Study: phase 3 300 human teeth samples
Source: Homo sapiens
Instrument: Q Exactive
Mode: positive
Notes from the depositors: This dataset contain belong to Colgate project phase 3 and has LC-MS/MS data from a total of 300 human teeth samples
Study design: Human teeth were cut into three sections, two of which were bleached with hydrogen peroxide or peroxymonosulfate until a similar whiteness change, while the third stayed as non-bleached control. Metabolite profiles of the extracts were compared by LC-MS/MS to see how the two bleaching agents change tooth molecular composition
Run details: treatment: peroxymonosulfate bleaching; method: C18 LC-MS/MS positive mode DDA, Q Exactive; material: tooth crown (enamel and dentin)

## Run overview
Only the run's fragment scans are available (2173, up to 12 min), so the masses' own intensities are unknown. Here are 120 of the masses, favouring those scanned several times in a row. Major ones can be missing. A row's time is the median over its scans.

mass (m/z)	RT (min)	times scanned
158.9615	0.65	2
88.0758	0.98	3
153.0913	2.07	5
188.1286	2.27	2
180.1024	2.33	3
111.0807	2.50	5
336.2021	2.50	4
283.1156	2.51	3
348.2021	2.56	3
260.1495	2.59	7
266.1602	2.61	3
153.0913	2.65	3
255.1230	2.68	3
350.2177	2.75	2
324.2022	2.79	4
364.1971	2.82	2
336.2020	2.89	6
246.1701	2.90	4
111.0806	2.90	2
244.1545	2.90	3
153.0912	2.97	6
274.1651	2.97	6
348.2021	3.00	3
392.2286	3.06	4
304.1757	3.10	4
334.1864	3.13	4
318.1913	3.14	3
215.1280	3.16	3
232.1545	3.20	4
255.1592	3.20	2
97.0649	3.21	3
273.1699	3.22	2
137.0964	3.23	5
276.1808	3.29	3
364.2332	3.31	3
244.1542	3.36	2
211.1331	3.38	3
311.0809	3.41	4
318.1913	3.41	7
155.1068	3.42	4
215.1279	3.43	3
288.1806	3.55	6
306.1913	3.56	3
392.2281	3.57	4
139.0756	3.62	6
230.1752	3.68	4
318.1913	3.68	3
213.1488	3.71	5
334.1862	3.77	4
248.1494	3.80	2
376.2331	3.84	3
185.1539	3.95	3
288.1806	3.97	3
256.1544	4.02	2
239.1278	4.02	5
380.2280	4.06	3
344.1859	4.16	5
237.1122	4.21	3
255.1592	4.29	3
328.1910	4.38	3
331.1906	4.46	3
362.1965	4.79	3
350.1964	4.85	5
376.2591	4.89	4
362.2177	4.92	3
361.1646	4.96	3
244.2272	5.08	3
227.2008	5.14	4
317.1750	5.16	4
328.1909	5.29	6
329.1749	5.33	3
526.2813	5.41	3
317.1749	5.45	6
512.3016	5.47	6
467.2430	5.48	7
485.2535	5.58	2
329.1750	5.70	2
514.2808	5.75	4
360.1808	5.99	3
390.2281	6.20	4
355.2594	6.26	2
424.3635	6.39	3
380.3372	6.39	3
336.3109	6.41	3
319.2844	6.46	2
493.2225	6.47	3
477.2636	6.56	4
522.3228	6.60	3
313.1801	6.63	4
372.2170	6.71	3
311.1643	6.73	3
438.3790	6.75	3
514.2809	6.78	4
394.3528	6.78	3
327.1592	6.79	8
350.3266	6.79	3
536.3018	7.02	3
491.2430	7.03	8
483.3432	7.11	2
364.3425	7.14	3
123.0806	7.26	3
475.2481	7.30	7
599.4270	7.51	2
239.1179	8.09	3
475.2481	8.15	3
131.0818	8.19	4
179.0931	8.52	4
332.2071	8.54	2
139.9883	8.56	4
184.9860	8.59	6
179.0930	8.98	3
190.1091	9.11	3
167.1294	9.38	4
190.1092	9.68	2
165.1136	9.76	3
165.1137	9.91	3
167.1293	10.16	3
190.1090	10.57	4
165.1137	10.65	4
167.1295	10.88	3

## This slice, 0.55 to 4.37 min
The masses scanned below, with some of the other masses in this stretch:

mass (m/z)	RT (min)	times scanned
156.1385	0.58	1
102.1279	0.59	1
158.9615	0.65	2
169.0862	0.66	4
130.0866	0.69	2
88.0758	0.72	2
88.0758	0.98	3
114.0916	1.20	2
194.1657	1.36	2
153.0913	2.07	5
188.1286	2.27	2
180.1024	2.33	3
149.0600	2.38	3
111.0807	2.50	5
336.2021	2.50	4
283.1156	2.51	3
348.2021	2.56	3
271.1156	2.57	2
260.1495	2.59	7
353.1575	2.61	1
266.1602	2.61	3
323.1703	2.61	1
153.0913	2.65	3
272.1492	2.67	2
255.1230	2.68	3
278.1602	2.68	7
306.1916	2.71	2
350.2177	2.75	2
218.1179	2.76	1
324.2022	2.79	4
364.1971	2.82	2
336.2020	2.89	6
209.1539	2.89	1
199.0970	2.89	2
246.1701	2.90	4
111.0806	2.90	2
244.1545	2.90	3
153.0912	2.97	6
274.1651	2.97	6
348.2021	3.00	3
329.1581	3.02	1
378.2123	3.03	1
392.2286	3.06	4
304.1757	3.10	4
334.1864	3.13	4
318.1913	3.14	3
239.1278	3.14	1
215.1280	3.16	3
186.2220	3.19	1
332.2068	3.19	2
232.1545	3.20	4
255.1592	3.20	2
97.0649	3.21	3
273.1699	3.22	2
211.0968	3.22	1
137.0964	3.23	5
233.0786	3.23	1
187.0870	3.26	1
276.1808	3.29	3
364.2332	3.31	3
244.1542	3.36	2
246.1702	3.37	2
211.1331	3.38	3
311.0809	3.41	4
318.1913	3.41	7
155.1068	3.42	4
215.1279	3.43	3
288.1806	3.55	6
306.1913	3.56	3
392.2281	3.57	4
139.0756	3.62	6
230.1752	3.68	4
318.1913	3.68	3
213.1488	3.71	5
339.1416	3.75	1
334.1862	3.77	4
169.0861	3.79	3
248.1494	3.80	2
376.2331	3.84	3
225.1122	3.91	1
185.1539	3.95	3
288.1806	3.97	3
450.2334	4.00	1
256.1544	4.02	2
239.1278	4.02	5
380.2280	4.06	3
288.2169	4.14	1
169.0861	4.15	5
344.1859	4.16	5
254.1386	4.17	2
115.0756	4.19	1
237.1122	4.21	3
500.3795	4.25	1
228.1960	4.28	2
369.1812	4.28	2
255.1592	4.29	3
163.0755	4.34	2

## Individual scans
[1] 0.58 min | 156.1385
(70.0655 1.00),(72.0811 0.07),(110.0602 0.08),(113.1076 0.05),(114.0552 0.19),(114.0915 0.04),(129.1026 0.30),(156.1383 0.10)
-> Best ion formula, uncertain: C9H18NO+. (p = 0.82).
Annotated peaks:
- 156.1383 C9H18NO+ precursor
- 114.0915 C6H12NO+ loss of C3H6
- 72.0811 C4H10N+ loss of C5H8O
- 70.0655 C4H8N+ loss of C5H10O

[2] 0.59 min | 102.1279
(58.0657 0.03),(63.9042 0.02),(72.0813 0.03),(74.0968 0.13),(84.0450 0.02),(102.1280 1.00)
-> Likely Triethylamine, CCN(CC)CC (C6H15N, [M+H]+). (p = 0.76). Class: Organonitrogen compounds.
Chance of each structure for C6H15N [M+H]+:
- Triethylamine, CCN(CC)CC (0.76)
- something else (0.24)
Annotated peaks:
- 102.1280 C6H16N+ precursor
- 74.0968 C4H12N+ loss of C2H4
- 72.0813 C4H10N+ loss of C2H6
- 58.0657 C3H8N+ loss of C3H8

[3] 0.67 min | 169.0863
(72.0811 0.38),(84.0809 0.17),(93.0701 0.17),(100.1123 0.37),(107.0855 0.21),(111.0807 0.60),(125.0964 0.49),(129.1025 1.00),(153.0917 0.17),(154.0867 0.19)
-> Neutral losses: CO2 to 125.0964. By mass alone: 153.0917 C9H13O2+, 125.0964 C8H13O+, 111.0807 C7H11O+, 107.0855 C8H11+, 93.0701 C7H9+. Formula: undetermined. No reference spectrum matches.

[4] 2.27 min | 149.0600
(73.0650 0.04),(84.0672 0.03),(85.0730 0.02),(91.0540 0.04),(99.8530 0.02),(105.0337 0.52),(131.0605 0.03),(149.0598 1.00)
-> Tentatively Cinnamic acid, O=C(O)C=Cc1ccccc1 (C9H8O2, [M+H]+). (p = 0.56).
Chance of each structure for C9H8O2 [M+H]+:
- Cinnamic acid, O=C(O)C=Cc1ccccc1 (0.56)
- Vinyl benzoate, C=COC(=O)c1ccccc1 (0.11)
- something else (0.33)
Annotated peaks:
- 149.0598 C9H9O2+ precursor
- 105.0337 C7H5O+ loss of C2H4O
- 91.0540 C7H7+ loss of C2H2O2

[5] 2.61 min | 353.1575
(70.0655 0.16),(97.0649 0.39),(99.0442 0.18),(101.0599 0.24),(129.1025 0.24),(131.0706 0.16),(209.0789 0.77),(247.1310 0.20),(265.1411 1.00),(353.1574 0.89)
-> Candidate ion formulas, none certain: C14H21N6O5+, score 0.61. Top candidate: [M+H]+ of C14H20N6O5. Under C14H21N6O5+: assigned ions: 265.1411 C11H17N6O2+, 247.1310 C11H15N6O+, 209.0789 C7H9N6O2+, 131.0706 C6H11O3+, 129.1025 C6H13N2O+, 101.0599 C5H9O2+, 99.0442 C5H7O2+, 97.0649 C6H9O+, 70.0655 C4H8N+. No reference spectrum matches.

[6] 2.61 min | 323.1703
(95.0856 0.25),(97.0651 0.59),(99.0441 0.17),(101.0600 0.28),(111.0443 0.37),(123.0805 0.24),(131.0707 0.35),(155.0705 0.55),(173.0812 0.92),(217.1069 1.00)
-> By mass alone: 131.0707 C6H11O3+, 111.0443 C6H7O2+, 101.0600 C5H9O2+, 97.0651 C6H9O+, 95.0856 C7H11+. Formula: undetermined. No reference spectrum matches.

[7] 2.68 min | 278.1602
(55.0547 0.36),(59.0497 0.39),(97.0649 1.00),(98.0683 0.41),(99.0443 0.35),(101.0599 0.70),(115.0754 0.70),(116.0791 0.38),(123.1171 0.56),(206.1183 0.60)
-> Best ion formula, uncertain: C12H24NO6+. (p = 0.89).
Annotated peaks:
- 206.1183 C12H16NO2+
- 123.1171 C9H15+
- 115.0754 C6H11O2+
- 101.0599 C5H9O2+
- 99.0443 C5H7O2+
- 97.0649 C6H9O+
- 59.0497 C3H7O+
- 55.0547 C4H7+

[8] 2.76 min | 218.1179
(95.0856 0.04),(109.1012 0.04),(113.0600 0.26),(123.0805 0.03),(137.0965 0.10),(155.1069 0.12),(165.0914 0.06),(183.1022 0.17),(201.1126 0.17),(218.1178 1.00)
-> Best ion formula, uncertain: C13H16NO2+. (p = 0.55).
Annotated peaks:
- 218.1178 C13H16NO2+ precursor
- 165.0914 C10H13O2+ loss of C3H3N
- 137.0965 C9H13O+ loss of C4H3NO
- 113.0600 C6H9O2+
- 109.1012 C8H13+
- 95.0856 C7H11+

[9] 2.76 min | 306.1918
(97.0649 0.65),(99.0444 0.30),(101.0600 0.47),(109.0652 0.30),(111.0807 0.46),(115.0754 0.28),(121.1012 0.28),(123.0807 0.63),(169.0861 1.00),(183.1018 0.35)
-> Composition C14H28NO6+; not identified further. This ion alone may not settle the call. (p = 0.95).
Annotated peaks:
- 121.1012 C9H13+
- 115.0754 C6H11O2+
- 111.0807 C7H11O+
- 109.0652 C7H9O+
- 101.0600 C5H9O2+
- 99.0444 C5H7O2+
- 97.0649 C6H9O+

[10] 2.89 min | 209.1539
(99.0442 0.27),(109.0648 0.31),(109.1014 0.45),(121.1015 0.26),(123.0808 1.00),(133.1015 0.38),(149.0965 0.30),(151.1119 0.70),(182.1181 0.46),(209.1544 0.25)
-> Ion C13H21O2+, likely [M+H]+ of C13H20O2; structure open. (p = 0.77).
Chance of each structure for C13H20O2 [M+H]+:
- CC(=O)C=CC12OC1(C)CCCC2(C)C (0.22)
- 3,5,5-trimethyl-4-(3-oxobutyl)cyclohex-2-en-1-one, CC(=O)CCC1C(C)=CC(=O)CC1(C)C (0.09)
- something else (0.69)
Annotated peaks:
- 209.1544 C13H21O2+ precursor
- 151.1119 C10H15O+ loss of C3H6O
- 149.0965 C10H13O+ loss of C3H8O
- 133.1015 C10H13+ loss of C3H8O2
- 121.1015 C9H13+ loss of C4H8O2
- 109.1014 C8H13+
- 109.0648 C7H9O+
- 99.0442 C5H7O2+

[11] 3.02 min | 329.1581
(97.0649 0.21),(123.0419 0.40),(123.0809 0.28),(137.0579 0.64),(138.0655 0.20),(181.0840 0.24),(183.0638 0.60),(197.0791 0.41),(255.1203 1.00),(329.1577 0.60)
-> Ion C14H26NaO7+, likely [M+Na]+ of C14H26O7; structure open. (p = 0.79).
Annotated peaks:
- 329.1577 C14H26NaO7+ precursor
- 255.1203 C11H20NaO5+ loss of C3H6O2
- 197.0791 C8H14NaO4+
- 183.0638 C7H12NaO4+
- 181.0840 C8H14NaO3+
- 137.0579 C6H10NaO2+
- 123.0419 C5H8NaO2+
- 97.0649 C6H9O+

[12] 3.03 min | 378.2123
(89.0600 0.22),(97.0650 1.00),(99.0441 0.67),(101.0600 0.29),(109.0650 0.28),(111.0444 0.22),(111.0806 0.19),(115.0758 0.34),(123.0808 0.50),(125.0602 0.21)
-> Best ion formula, uncertain: C17H32NO8+. (p = 0.57).
Annotated peaks:
- 125.0602 C7H9O2+
- 115.0758 C6H11O2+
- 111.0806 C7H11O+
- 111.0444 C6H7O2+
- 109.0650 C7H9O+
- 101.0600 C5H9O2+
- 99.0441 C5H7O2+
- 97.0650 C6H9O+
- 89.0600 C4H9O2+

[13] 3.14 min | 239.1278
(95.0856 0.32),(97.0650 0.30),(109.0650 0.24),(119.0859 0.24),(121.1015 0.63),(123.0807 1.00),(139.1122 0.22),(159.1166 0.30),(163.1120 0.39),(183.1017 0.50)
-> Ion C13H19O4+, likely [M+H]+ of C13H18O4; structure open. This scan alone may not settle the call. (p = 0.87).
Annotated peaks:
- 183.1017 C10H15O3+ loss of C3H4O
- 163.1120 C11H15O+ loss of C2H4O3
- 159.1166 C12H15+ loss of CH4O4
- 139.1122 C9H15O+
- 121.1015 C9H13+
- 119.0859 C9H11+
- 109.0650 C7H9O+
- 97.0650 C6H9O+
- 95.0856 C7H11+

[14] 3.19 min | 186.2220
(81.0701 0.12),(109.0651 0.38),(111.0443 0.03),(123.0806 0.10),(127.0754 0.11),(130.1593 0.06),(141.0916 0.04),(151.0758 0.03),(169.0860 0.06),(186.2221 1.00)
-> Best ion formula, uncertain: C12H28N+. The call may need more than this one scan.

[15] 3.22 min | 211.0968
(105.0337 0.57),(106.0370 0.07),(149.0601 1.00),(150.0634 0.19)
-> Likely 2-(2-Hydroxyethoxy)ethyl benzoate, O=C(OCCOCCO)c1ccccc1 (C11H14O4, [M+H]+). (p = 0.76).
Chance of each structure for C11H14O4 [M+H]+:
- 2-(2-Hydroxyethoxy)ethyl benzoate, O=C(OCCOCCO)c1ccccc1 (0.76)
- something else (0.24)
Annotated peaks:
- 149.0601 C9H9O2+ loss of C2H6O2
- 105.0337 C7H5O+ benzoyl

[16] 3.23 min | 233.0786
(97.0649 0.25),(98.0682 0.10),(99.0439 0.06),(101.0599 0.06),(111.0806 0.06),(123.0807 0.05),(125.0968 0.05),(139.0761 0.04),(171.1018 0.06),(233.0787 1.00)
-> Comes out with scan 15, and together they fit one molecule, C11H14O4, as [M+H]+ there and [M+Na]+ here. Without that clue: By mass alone: 139.0761 C8H11O2+, 125.0968 C8H13O+, 111.0806 C7H11O+, 101.0599 C5H9O2+, 97.0649 C6H9O+. Formula: undetermined. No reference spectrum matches.

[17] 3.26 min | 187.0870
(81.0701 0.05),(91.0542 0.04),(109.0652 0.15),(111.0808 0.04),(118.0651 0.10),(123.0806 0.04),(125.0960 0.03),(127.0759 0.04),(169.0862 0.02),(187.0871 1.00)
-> Ion C11H11N2O+, likely [M+H]+ of C11H10N2O; structure open. This scan alone may not settle the call. (p = 0.84).
Annotated peaks:
- 187.0871 C11H11N2O+ precursor
- 118.0651 C8H8N+ loss of C3H3NO
- 109.0652 C7H9O+ loss of C4H2N2
- 91.0542 C7H7+ loss of C4H4N2O

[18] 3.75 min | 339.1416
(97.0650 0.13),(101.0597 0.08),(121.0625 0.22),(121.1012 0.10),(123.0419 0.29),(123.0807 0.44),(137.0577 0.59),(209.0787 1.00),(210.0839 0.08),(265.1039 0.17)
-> Ion C15H24NaO7+, likely [M+Na]+ of C15H24O7; structure open. (p = 0.89).
Annotated peaks:
- 209.0787 C9H14NaO4+
- 137.0577 C6H10NaO2+
- 123.0419 C5H8NaO2+
- 121.1012 C9H13+
- 121.0625 C6H10NaO+
- 101.0597 C5H9O2+
- 97.0650 C6H9O+

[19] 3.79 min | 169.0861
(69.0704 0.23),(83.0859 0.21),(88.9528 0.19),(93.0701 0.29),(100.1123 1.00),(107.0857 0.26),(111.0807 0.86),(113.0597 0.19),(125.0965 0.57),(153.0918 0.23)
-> Composition C9H13O3+; not identified further. (p = 1.00).
Annotated peaks:
- 125.0965 C8H13O+ loss of CO2
- 113.0597 C6H9O2+ loss of C3H4O
- 111.0807 C7H11O+ loss of C2H2O2
- 107.0857 C8H11+ loss of CH2O3
- 93.0701 C7H9+ loss of C2H4O3
- 83.0859 C6H11+ loss of C3H2O3
- 69.0704 C5H9+

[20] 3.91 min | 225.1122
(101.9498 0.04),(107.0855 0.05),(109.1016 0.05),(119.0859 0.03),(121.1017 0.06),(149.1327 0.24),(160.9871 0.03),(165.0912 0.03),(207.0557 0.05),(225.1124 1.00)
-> Ion C12H17O4+, likely [M+H]+ of C12H16O4; structure open. (p = 0.84).
Annotated peaks:
- 225.1124 C12H17O4+ precursor
- 165.0912 C10H13O2+ loss of C2H4O2
- 121.1017 C9H13+
- 119.0859 C9H11+
- 109.1016 C8H13+
- 107.0855 C8H11+

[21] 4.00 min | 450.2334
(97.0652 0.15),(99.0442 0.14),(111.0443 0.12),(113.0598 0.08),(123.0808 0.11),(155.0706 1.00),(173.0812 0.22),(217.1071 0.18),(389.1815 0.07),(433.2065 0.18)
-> Tentatively 1,4,7,14,17,20-hexaoxacyclohexacosane-8,13,21,26-tetrone, O=C1CCCCC(=O)OCCOCCOC(=O)CCCCC(=O)OCCOCCO1 (C20H32O10, [M+NH4]+). (p = 0.54).
Chance of each structure for C20H32O10 [M+NH4]+:
- 1,4,7,14,17,20-hexaoxacyclohexacosane-8,13,21,26-tetrone, O=C1CCCCC(=O)OCCOCCOC(=O)CCCCC(=O)OCCOCCO1 (0.54)
- something else (0.46)
Annotated peaks:
- 433.2065 C20H33O10+ loss of NH3
- 389.1815 C18H29O9+ loss of C2H7NO
- 217.1071 C10H17O5+
- 173.0812 C8H13O4+
- 155.0706 C8H11O3+
- 113.0598 C6H9O2+
- 111.0443 C6H7O2+
- 99.0442 C5H7O2+
- 97.0652 C6H9O+

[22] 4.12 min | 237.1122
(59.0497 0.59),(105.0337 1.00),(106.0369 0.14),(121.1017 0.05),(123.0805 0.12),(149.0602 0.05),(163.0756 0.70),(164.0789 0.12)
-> Ion C13H17O4+, likely [M+H]+ of C13H16O4; structure open. (p = 0.98). Class: Benzene and substituted derivatives.
Annotated peaks:
- 163.0756 C10H11O2+ loss of C3H6O2
- 149.0602 C9H9O2+ loss of C4H8O2
- 121.1017 C9H13+
- 105.0337 C7H5O+
- 59.0497 C3H7O+

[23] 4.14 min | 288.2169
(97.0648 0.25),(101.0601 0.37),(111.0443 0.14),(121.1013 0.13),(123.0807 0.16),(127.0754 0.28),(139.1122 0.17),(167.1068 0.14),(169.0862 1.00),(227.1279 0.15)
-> Ion C15H30NO4+, likely [M+NH4]+ of C15H26O4; structure open. (p = 0.71).
Annotated peaks:
- 139.1122 C9H15O+
- 127.0754 C7H11O2+
- 121.1013 C9H13+
- 111.0443 C6H7O2+
- 101.0601 C5H9O2+
- 97.0648 C6H9O+

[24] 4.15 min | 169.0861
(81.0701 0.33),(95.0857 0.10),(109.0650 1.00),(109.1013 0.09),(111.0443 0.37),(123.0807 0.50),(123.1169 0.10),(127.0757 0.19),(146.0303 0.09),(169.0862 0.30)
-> Composition C9H13O3+; not identified further. (p = 1.00).
Annotated peaks:
- 169.0862 C9H13O3+ precursor
- 127.0757 C7H11O2+ loss of C2H2O
- 111.0443 C6H7O2+ loss of C3H6O
- 109.0650 C7H9O+ loss of C2H4O2
- 95.0857 C7H11+ loss of C2H2O3
- 81.0701 C6H9+ loss of C3H4O3

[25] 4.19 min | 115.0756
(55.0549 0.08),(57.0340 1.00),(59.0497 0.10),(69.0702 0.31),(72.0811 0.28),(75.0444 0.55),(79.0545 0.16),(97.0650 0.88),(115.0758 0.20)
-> Composition C6H11O2+; not identified further. (p = 1.00).
Annotated peaks:
- 115.0758 C6H11O2+ precursor
- 97.0650 C6H9O+ loss of H2O
- 79.0545 C6H7+ loss of 2 H2O
- 75.0444 C3H7O2+ loss of C3H4
- 69.0702 C5H9+ loss of CH2O2
- 59.0497 C3H7O+ loss of C3H4O
- 57.0340 C3H5O+ loss of C3H6O
- 55.0549 C4H7+ loss of C2H4O2

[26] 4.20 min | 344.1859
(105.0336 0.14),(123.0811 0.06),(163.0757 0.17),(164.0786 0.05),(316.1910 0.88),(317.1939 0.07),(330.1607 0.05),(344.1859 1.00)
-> Composition C20H26NO4+; not identified further. (p = 0.99).
Annotated peaks:
- 344.1859 C20H26NO4+ precursor
- 316.1910 C19H26NO3+ loss of CO
- 163.0757 C10H11O2+
- 105.0336 C7H5O+

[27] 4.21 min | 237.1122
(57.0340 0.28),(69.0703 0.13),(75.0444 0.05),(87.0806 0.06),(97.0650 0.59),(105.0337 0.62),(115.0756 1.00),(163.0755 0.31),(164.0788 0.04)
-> Ion C13H17O4+, likely [M+H]+ of C13H16O4; structure open. (p = 0.93).
Annotated peaks:
- 163.0755 C10H11O2+ loss of C3H6O2
- 115.0756 C6H11O2+
- 105.0337 C7H5O+
- 97.0650 C6H9O+
- 87.0806 C5H11O+
- 75.0444 C3H7O2+
- 69.0703 C5H9+
- 57.0340 C3H5O+

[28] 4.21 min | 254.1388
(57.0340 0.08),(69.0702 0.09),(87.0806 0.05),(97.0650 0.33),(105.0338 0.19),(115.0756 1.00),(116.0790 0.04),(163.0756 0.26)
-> Appears at about the same time as scan 22, and the two masses fit one molecule, C13H16O4, as [M+H]+ there and [M+NH4]+ here. So this ion is probably C13H20NO4+.
Annotated peaks:
- 163.0756 C10H11O2+ loss of C3H9NO2
- 115.0756 C6H11O2+
- 105.0338 C7H5O+
- 97.0650 C6H9O+
- 87.0806 C5H11O+
- 69.0702 C5H9+
- 57.0340 C3H5O+

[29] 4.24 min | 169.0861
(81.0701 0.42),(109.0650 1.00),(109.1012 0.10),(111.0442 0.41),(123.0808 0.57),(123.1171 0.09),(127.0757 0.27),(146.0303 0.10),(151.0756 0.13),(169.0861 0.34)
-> Composition C9H13O3+; not identified further. (p = 1.00).
Annotated peaks:
- 169.0861 C9H13O3+ precursor
- 151.0756 C9H11O2+ loss of H2O
- 127.0757 C7H11O2+ loss of C2H2O
- 111.0442 C6H7O2+ loss of C3H6O
- 109.0650 C7H9O+ loss of C2H4O2
- 81.0701 C6H9+ loss of C3H4O3

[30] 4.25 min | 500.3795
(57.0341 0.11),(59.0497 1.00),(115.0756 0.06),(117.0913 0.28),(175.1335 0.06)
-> Likely PPG (8), CC(O)COC(C)COC(C)COC(C)COC(C)COC(C)COC(C)COC(C)CO (C24H50O9, [M+NH4]+). (p = 0.72).
Chance of each structure for C24H50O9 [M+NH4]+:
- PPG (8), CC(O)COC(C)COC(C)COC(C)COC(C)COC(C)COC(C)COC(C)CO (0.72)
- CC(O)COC(C)COC(C)COC(C)COCC(C)OCC(C)OCC(C)OCC(C)O (0.06)
- something else (0.22)
Annotated peaks:
- 175.1335 C9H19O3+
- 117.0913 C6H13O2+
- 115.0756 C6H11O2+
- 59.0497 C3H7O+
- 57.0341 C3H5O+

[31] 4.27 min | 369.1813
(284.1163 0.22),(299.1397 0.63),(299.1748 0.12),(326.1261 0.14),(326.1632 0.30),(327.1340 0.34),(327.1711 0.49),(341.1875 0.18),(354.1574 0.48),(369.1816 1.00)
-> Ion C21H25N2O4+, likely [M+H]+ of C21H24N2O4; structure open. (p = 0.99).
Annotated peaks:
- 369.1816 C21H25N2O4+ precursor
- 354.1574 C20H22N2O4+•
- 341.1875 C20H25N2O3+ loss of CO
- 327.1711 C19H23N2O3+ loss of C2H2O
- 327.1340 C18H19N2O4+ loss of C3H6
- 326.1632 C19H22N2O3+•
- 326.1261 C18H18N2O4+•
- 299.1748 C18H23N2O2+ loss of C3H2O2
- 299.1397 C17H19N2O3+ loss of C4H6O
- 284.1163 C16H16N2O3+•

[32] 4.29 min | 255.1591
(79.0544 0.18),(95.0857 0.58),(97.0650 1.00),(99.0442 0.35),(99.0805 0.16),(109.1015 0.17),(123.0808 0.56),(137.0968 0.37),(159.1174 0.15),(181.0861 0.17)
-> Composition C14H23O4+; not identified further. (p = 1.00).
Annotated peaks:
- 181.0861 C10H13O3+ loss of C4H10O
- 159.1174 C12H15+
- 137.0968 C9H13O+
- 109.1015 C8H13+
- 99.0805 C6H11O+
- 99.0442 C5H7O2+
- 97.0650 C6H9O+
- 95.0857 C7H11+
- 79.0544 C6H7+

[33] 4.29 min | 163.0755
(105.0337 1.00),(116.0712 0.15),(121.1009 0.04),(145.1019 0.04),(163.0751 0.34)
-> Composition C10H11O2+; not identified further. (p = 1.00).
Chance of each structure for C10H10O2 [M+H]+:
- Benzoylacetone, CC(=O)CC(=O)c1ccccc1 (0.48)
- Allyl benzoate, C=CCOC(=O)c1ccccc1 (0.10)
- something else (0.42)
Annotated peaks:
- 163.0751 C10H11O2+ precursor
- 105.0337 C7H5O+ loss of C3H6O

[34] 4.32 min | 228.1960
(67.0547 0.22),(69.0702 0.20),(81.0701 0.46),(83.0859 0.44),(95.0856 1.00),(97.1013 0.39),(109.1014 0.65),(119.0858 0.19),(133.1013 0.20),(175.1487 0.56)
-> Composition C13H26NO2+; not identified further. (p = 1.00).
Annotated peaks:
- 175.1487 C13H19+ loss of 2 H2O + NH3
- 133.1013 C10H13+
- 119.0858 C9H11+
- 109.1014 C8H13+
- 97.1013 C7H13+
- 95.0856 C7H11+
- 83.0859 C6H11+
- 81.0701 C6H9+
- 69.0702 C5H9+
- 67.0547 C5H7+

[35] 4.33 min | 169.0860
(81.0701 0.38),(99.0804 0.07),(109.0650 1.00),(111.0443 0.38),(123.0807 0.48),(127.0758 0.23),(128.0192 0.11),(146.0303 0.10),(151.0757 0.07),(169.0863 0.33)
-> Composition C9H13O3+; not identified further. (p = 1.00).
Annotated peaks:
- 169.0863 C9H13O3+ precursor
- 151.0757 C9H11O2+ loss of H2O
- 127.0758 C7H11O2+ loss of C2H2O
- 111.0443 C6H7O2+ loss of C3H6O
- 109.0650 C7H9O+ loss of C2H4O2
- 99.0804 C6H11O+ loss of C3H2O2
- 81.0701 C6H9+ loss of C3H4O3

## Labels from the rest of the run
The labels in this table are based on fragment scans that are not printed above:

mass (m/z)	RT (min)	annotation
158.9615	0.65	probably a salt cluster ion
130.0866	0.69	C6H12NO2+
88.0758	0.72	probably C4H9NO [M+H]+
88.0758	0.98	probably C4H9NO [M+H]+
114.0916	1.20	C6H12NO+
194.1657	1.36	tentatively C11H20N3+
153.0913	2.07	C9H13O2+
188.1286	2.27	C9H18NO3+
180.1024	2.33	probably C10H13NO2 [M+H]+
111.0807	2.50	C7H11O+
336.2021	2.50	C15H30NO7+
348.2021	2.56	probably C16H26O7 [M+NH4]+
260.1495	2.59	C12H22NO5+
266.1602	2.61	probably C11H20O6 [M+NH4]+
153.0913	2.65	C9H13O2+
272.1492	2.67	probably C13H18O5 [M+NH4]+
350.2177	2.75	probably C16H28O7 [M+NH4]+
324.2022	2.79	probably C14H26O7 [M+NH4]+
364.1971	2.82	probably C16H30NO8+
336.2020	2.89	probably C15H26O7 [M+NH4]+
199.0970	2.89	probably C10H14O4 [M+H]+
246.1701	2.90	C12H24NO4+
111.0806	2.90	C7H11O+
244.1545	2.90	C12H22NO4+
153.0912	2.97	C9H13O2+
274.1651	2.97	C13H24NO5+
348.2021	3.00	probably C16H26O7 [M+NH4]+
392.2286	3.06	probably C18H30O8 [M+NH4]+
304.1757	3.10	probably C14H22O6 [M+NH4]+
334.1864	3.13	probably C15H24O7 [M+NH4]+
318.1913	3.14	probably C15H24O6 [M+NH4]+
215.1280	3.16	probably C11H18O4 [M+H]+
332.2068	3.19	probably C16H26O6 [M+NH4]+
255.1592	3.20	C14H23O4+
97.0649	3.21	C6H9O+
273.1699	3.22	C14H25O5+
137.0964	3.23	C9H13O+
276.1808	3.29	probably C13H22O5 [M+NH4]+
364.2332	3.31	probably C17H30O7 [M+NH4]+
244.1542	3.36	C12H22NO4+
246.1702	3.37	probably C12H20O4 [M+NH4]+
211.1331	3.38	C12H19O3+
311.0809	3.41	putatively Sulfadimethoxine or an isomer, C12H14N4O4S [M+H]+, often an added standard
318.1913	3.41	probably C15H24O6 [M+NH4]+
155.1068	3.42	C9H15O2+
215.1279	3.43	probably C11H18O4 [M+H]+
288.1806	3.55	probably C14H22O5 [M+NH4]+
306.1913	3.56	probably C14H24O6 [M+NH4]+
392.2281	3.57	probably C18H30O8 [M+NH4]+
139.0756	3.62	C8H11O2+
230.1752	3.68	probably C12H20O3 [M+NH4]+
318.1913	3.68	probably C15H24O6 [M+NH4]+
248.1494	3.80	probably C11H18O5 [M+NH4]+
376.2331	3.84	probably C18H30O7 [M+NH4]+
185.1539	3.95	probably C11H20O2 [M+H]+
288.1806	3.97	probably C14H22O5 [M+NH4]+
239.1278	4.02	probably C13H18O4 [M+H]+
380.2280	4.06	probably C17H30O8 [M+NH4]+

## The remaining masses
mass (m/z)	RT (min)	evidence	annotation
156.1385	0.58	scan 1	tentatively C9H18NO+
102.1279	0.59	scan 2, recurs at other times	likely Triethylamine, C6H15N [M+H]+, usually a lab contaminant (perhaps background, or a peak's tail)
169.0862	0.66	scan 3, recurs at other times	not assigned (perhaps background, or a peak's tail)
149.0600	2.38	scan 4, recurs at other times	tentatively Cinnamic acid, C9H8O2 [M+H]+ (perhaps background, or a peak's tail)
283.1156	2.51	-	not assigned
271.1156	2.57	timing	probably [M+Na]+ of the molecule that gives 266.1602 (C11H20O6)
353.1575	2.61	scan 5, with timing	probably [M+Na]+ of the molecule that gives 348.2021 (C16H26O7)
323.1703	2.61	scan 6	not assigned
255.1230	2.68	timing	probably [M+H]+ of the molecule that gives 272.1492 (C13H18O5)
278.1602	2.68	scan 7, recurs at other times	tentatively C12H24NO6+ (perhaps background, or a peak's tail)
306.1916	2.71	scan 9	probably C14H28NO6+
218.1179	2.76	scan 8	tentatively C13H16NO2+
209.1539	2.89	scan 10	probably C13H20O2 [M+H]+
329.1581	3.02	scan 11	probably C14H26O7 [M+Na]+
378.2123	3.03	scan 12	tentatively C17H32NO8+
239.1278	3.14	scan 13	probably C13H18O4 [M+H]+
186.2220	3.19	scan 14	tentatively C12H28N+
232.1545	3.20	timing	probably [M+NH4]+ of the molecule that gives 215.1280 (C11H18O4)
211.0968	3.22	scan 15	likely 2-(2-Hydroxyethoxy)ethyl benzoate, C11H14O4 [M+H]+, usually a lab contaminant
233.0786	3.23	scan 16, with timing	probably [M+Na]+ of the molecule that gives 211.0968 (likely 2-(2-Hydroxyethoxy)ethyl benzoate), usually a lab contaminant
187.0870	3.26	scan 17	probably C11H10N2O [M+H]+
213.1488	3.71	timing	probably [M+H]+ of the molecule that gives 230.1752 (C12H20O3)
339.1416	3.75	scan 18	probably C15H24O7 [M+Na]+
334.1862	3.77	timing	probably [M+NH4]+ of the molecule that gives 339.1416 (C15H24O7)
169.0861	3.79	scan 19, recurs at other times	C9H13O3+ (perhaps background, or a peak's tail)
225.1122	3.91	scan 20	probably C12H16O4 [M+H]+
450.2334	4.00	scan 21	tentatively 1,4,7,14,17,20-hexaoxacyclohexacosane-8,13,21,26-tetrone, C20H32O10 [M+NH4]+, usually a lab contaminant
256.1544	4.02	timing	probably [M+NH4]+ of the molecule that gives 239.1278 (C13H18O4)
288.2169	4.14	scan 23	probably C15H26O4 [M+NH4]+
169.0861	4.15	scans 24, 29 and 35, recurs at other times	C9H13O3+ (perhaps background, or a peak's tail)
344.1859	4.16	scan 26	C20H26NO4+
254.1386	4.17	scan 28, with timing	probably [M+NH4]+ of the molecule that gives 237.1122 (C13H16O4)
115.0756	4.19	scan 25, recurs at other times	C6H11O2+ (perhaps background, or a peak's tail)
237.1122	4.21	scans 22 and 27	probably C13H16O4 [M+H]+
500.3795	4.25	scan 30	likely PPG (8), C24H50O9 [M+NH4]+, usually a lab contaminant
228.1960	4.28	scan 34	C13H26NO2+
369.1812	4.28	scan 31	probably C21H24N2O4 [M+H]+
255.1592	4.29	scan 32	C14H23O4+
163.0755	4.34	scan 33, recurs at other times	C10H11O2+ (perhaps background, or a peak's tail)

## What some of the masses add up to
- At 2.56 min, 2 masses probably come from one molecule, C16H26O7: 348.2021 [M+NH4]+ and 353.1575 [M+Na]+.
- At 2.61 min, 2 masses probably come from one molecule, C11H20O6: 266.1602 [M+NH4]+ and 271.1156 [M+Na]+.
- At 2.67 min, 2 masses probably come from one molecule, C13H18O5: 272.1492 [M+NH4]+ and 255.1230 [M+H]+.
- At 3.16 min, 2 masses probably come from one molecule, C11H18O4: 215.1280 [M+H]+ and 232.1545 [M+NH4]+.
- At 3.22 min, 2 masses probably come from one molecule, likely 2-(2-Hydroxyethoxy)ethyl benzoate (C11H14O4), usually a lab contaminant: 211.0968 [M+H]+ and 233.0786 [M+Na]+.
- At 3.68 min, 2 masses probably come from one molecule, C12H20O3: 230.1752 [M+NH4]+ and 213.1488 [M+H]+.
- At 3.75 min, 2 masses probably come from one molecule, C15H24O7: 339.1416 [M+Na]+ and 334.1862 [M+NH4]+.
- At 4.02 min, 2 masses probably come from one molecule, C13H18O4: 239.1278 [M+H]+ and 256.1544 [M+NH4]+.
- At 4.21 min, 2 masses probably come from one molecule, C13H16O4: 237.1122 [M+H]+ and 254.1386 [M+NH4]+.